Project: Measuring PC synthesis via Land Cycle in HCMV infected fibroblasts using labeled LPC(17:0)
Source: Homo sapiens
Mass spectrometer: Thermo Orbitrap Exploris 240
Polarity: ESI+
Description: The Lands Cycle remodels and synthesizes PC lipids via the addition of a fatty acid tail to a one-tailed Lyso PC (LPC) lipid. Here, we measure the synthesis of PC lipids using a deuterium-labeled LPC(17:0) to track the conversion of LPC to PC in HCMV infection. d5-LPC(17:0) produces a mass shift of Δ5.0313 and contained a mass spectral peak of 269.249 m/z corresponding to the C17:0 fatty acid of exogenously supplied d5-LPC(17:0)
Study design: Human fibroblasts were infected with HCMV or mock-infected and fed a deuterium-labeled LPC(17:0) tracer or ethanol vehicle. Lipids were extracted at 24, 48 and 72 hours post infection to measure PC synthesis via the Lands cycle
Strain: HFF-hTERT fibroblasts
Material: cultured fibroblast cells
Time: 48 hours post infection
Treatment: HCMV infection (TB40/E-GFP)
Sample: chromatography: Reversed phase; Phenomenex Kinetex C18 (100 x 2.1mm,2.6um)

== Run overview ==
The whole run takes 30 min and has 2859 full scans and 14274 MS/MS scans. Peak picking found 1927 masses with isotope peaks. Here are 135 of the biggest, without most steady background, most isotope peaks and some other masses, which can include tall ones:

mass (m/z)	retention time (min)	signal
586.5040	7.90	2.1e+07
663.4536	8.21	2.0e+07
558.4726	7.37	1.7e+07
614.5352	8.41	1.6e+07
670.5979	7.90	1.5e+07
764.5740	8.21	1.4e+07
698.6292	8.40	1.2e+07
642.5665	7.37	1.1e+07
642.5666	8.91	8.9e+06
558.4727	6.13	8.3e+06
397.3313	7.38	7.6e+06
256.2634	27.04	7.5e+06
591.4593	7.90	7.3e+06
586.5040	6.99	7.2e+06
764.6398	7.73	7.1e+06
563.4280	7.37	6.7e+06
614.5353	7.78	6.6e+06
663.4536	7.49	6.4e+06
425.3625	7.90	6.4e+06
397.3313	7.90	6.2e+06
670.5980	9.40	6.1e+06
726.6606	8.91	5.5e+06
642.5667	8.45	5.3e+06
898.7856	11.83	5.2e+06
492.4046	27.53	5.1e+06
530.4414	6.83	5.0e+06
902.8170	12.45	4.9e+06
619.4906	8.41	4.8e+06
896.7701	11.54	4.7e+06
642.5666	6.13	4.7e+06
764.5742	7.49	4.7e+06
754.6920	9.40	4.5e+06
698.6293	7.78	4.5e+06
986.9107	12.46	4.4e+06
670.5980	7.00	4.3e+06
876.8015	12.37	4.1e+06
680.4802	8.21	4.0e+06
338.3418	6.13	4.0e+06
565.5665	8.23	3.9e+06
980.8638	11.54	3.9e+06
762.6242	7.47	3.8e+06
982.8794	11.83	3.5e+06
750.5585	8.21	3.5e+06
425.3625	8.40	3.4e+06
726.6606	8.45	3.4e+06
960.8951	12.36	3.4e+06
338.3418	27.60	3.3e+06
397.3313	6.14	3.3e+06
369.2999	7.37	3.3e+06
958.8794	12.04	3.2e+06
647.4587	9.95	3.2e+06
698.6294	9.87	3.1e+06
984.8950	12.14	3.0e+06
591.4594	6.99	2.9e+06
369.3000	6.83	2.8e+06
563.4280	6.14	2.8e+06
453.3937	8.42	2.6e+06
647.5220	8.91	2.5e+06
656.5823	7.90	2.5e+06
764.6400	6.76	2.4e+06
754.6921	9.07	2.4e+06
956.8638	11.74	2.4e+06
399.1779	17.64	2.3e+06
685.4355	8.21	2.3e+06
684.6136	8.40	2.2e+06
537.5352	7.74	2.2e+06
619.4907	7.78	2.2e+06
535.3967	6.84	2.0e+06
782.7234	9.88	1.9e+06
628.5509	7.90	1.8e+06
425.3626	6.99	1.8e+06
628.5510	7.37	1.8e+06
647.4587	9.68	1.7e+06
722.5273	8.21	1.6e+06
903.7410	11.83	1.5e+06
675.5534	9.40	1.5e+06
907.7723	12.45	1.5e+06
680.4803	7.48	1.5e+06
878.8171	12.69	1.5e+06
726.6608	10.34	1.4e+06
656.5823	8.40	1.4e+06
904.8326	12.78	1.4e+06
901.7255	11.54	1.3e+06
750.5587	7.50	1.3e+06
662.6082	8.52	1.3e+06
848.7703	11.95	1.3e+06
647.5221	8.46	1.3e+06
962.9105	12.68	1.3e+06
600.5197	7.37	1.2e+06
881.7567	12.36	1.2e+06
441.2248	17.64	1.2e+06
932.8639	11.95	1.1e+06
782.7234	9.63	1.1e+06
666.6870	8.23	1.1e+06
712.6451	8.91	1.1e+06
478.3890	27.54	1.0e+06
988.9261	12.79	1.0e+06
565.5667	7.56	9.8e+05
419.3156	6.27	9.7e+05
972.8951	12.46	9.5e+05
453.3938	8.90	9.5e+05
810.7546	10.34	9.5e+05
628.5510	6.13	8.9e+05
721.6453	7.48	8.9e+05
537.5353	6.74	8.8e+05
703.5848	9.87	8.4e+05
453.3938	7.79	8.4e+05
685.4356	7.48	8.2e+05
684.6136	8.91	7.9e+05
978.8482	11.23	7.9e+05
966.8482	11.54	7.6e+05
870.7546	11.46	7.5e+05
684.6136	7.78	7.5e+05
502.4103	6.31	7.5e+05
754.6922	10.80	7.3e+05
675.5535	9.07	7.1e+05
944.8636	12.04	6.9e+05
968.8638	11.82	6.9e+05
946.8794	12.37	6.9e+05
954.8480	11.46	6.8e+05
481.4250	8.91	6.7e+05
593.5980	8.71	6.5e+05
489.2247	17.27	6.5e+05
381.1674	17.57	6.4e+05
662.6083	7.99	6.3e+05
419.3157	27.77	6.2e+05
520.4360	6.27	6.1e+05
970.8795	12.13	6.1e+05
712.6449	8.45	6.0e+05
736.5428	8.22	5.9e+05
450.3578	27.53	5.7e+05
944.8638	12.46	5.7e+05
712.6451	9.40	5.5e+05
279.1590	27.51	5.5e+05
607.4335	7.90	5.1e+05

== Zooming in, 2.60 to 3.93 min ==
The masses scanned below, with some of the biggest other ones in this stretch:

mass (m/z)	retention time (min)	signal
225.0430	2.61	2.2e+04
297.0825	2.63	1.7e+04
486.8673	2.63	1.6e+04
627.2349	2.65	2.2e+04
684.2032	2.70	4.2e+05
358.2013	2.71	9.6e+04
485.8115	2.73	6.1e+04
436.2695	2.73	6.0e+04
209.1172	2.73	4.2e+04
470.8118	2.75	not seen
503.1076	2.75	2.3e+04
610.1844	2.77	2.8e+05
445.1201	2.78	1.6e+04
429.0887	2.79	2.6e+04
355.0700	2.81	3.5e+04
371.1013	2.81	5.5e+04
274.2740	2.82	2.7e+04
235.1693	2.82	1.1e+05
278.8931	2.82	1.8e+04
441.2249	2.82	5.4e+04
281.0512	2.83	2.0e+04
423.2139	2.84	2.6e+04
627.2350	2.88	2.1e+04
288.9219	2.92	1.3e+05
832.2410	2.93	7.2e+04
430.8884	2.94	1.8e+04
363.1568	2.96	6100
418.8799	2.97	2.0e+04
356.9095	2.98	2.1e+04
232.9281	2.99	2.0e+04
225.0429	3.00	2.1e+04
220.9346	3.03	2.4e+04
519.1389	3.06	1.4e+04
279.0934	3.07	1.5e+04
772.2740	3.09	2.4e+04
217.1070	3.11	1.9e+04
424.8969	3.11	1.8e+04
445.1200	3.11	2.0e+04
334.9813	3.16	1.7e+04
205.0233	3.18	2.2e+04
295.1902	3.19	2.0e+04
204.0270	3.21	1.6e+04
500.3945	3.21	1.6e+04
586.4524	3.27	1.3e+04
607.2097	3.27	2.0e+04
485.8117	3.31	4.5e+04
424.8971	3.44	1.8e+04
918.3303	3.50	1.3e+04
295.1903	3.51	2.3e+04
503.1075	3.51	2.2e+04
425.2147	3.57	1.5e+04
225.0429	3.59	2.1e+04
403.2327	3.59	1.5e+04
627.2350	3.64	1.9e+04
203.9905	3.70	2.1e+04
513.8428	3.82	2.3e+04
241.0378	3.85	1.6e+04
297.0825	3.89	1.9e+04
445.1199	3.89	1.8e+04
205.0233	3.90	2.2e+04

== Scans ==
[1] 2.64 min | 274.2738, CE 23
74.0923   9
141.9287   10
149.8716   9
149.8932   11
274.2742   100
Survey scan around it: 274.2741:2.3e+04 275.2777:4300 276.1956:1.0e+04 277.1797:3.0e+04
Ion formula probably C16H36NO2+. A better scan would help confirm this.

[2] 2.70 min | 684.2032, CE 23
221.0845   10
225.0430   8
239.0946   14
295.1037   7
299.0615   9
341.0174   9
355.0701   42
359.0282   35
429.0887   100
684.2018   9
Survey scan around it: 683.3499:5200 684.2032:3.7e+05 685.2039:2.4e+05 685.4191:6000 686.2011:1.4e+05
Reads as siloxane background ion.

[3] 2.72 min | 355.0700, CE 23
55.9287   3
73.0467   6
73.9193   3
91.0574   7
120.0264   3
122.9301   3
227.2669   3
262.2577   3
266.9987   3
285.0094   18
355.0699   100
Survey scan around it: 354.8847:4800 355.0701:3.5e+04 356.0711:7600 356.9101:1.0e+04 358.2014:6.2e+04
Reads as siloxane background ion.

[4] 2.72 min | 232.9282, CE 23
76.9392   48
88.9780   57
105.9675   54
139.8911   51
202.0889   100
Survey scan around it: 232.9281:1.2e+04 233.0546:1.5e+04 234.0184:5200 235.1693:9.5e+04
Reads as inorganic or metal-containing ion. The spectrum may be mixed.

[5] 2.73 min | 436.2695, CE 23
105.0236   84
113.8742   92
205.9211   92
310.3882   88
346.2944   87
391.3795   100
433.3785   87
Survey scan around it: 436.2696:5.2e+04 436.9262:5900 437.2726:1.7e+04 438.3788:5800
Ion formula probably C24H38NO6+. This ion alone may not settle the call. Much of the strong signal is not assigned to this ion.

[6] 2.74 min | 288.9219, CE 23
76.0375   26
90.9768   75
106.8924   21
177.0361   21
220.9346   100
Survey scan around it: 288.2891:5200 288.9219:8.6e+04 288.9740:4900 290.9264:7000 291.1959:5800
Reads as inorganic or metal-containing ion.

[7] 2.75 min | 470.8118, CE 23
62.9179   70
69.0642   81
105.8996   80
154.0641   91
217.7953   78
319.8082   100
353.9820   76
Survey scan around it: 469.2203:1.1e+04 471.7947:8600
Reads as inorganic or metal-containing ion.

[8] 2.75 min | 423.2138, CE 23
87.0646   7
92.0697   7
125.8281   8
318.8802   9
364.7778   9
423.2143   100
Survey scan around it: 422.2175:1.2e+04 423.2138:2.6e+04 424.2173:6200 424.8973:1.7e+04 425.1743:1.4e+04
Ion formula probably C24H32NaO5+. This ion alone may not settle the call.

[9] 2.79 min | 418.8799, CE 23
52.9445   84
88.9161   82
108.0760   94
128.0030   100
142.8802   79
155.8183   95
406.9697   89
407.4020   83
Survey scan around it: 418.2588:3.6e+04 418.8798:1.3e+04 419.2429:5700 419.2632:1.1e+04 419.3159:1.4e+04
Reads as inorganic or metal-containing ion. The spectrum may be mixed.

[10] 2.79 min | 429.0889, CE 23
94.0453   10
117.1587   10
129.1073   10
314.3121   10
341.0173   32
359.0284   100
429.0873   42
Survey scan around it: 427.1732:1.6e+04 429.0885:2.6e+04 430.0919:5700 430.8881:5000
Reads as siloxane background ion. A better scan would help confirm this.

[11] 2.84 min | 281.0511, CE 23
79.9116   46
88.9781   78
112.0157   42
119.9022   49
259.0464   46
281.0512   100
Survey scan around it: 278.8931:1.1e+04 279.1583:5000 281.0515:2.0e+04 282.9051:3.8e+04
Reads as inorganic or metal-containing ion.

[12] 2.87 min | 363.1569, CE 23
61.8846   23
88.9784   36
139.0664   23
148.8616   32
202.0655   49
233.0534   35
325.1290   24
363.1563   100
Ion formula probably C21H24NaO4+. This ion alone may not settle the call. Much of the strong signal is not assigned to this ion.

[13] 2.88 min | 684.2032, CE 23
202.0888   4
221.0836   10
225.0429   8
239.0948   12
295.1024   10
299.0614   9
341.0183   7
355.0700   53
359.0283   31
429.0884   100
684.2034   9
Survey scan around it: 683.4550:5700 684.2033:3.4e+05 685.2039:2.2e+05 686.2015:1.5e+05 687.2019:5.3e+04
Reads as siloxane background ion.

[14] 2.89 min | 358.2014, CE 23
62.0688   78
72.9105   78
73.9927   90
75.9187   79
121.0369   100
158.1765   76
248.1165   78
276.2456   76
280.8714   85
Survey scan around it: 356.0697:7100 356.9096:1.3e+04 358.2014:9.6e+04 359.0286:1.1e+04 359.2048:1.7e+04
Ion formula probably C21H28NO4+. A better scan would help confirm this. Much of the strong signal is not assigned to this ion.

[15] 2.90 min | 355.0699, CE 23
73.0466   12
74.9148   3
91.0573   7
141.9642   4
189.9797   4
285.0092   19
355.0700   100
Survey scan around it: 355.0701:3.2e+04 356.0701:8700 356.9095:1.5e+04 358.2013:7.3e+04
Reads as siloxane background ion.

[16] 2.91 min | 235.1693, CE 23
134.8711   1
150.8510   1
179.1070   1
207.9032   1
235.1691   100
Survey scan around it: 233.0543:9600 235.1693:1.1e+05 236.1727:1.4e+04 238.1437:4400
Ion formula probably C15H23O2+.

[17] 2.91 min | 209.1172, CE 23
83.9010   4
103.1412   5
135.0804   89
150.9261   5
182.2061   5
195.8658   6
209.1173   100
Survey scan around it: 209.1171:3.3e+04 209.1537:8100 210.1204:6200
Ion formula probably C12H17O3+.
Annotated peaks: m/z 209.1173 precursor; m/z 135.0804 C9H11O+

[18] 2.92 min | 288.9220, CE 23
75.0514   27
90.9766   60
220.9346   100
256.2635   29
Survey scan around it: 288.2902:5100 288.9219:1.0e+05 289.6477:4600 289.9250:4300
Reads as inorganic or metal-containing ion.

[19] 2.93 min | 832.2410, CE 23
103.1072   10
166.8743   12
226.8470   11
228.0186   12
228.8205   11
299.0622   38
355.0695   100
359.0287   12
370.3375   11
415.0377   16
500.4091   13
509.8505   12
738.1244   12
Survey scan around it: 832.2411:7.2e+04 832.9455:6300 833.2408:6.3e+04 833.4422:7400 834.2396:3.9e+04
Reads as siloxane background ion. A better scan would help confirm this.

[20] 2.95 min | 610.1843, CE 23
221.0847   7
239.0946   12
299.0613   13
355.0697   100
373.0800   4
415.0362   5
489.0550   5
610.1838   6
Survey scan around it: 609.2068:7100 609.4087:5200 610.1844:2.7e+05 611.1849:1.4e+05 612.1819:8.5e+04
Reads as siloxane background ion.

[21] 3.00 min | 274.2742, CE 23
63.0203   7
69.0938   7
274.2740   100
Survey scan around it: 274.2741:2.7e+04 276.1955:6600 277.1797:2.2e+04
Ion formula probably C16H36NO2+. A better scan would help confirm this.

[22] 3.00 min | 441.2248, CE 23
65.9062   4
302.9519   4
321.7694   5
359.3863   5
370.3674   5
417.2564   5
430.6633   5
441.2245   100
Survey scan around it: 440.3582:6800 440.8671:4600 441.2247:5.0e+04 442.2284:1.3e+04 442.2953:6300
Ion formula probably C24H34NaO6+. A better scan would help confirm this.

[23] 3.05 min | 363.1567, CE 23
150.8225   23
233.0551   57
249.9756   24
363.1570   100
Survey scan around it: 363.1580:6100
Ion formula probably C21H24NaO4+. This ion alone may not settle the call.

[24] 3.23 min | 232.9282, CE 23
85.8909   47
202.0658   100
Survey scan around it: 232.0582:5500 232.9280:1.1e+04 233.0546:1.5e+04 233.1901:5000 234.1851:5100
Ion formula probably C5H3ClNaO5S+. This ion alone may not settle the call. The spectrum may be mixed.

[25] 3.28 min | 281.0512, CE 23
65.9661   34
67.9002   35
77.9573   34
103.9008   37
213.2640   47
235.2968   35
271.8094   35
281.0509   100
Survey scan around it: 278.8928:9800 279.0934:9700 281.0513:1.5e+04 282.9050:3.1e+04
Reads as inorganic or metal-containing ion.

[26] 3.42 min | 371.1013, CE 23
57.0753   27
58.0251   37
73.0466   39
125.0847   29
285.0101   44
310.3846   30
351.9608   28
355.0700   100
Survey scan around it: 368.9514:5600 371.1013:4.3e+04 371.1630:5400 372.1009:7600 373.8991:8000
Reads as siloxane background ion. A better scan would help confirm this.

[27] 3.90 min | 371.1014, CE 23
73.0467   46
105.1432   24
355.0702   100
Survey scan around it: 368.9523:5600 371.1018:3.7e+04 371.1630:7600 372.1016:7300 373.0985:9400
Reads as siloxane background ion. A better scan would help confirm this.

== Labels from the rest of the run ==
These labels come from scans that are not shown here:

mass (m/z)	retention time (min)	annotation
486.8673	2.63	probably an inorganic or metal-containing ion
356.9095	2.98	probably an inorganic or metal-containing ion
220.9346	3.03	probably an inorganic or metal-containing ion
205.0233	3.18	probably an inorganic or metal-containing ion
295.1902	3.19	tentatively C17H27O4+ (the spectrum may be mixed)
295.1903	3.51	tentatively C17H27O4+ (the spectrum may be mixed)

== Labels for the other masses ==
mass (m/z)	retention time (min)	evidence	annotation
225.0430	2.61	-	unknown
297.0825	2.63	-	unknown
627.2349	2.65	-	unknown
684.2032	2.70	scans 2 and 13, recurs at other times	probably a siloxane background ion (perhaps background, or a peak's tail)
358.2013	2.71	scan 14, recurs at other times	tentatively C21H28NO4+ (the spectrum may be mixed) (perhaps background, or a peak's tail)
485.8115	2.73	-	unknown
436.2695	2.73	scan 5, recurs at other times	tentatively C24H38NO6+ (the spectrum may be mixed) (perhaps background, or a peak's tail)
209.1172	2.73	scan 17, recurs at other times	tentatively C12H17O3+ (perhaps background, or a peak's tail)
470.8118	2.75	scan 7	probably an inorganic or metal-containing ion (not in the survey scan, so doubtful)
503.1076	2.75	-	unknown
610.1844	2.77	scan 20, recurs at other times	probably a siloxane background ion (perhaps background, or a peak's tail)
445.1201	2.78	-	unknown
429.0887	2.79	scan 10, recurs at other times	probably a siloxane background ion (perhaps background, or a peak's tail)
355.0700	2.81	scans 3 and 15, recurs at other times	probably a siloxane background ion (perhaps background, or a peak's tail)
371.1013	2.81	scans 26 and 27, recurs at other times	probably a siloxane background ion (perhaps background, or a peak's tail)
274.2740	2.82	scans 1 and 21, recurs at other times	tentatively C16H36NO2+ (perhaps background, or a peak's tail)
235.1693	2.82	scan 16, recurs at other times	tentatively C15H23O2+ (perhaps background, or a peak's tail)
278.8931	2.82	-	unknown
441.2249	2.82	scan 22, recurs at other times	tentatively C24H34NaO6+ (perhaps background, or a peak's tail)
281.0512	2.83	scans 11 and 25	probably an inorganic or metal-containing ion
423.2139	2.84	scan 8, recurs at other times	tentatively C24H32NaO5+ (perhaps background, or a peak's tail)
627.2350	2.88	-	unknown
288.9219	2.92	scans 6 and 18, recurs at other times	probably an inorganic or metal-containing ion (perhaps background, or a peak's tail)
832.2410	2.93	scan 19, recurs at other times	probably a siloxane background ion (perhaps background, or a peak's tail)
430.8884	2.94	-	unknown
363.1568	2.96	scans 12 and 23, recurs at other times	tentatively C21H24NaO4+ (the spectrum may be mixed) (perhaps background, or a peak's tail)
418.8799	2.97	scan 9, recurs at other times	probably an inorganic or metal-containing ion (perhaps background, or a peak's tail)
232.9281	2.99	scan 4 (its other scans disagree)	probably an inorganic or metal-containing ion
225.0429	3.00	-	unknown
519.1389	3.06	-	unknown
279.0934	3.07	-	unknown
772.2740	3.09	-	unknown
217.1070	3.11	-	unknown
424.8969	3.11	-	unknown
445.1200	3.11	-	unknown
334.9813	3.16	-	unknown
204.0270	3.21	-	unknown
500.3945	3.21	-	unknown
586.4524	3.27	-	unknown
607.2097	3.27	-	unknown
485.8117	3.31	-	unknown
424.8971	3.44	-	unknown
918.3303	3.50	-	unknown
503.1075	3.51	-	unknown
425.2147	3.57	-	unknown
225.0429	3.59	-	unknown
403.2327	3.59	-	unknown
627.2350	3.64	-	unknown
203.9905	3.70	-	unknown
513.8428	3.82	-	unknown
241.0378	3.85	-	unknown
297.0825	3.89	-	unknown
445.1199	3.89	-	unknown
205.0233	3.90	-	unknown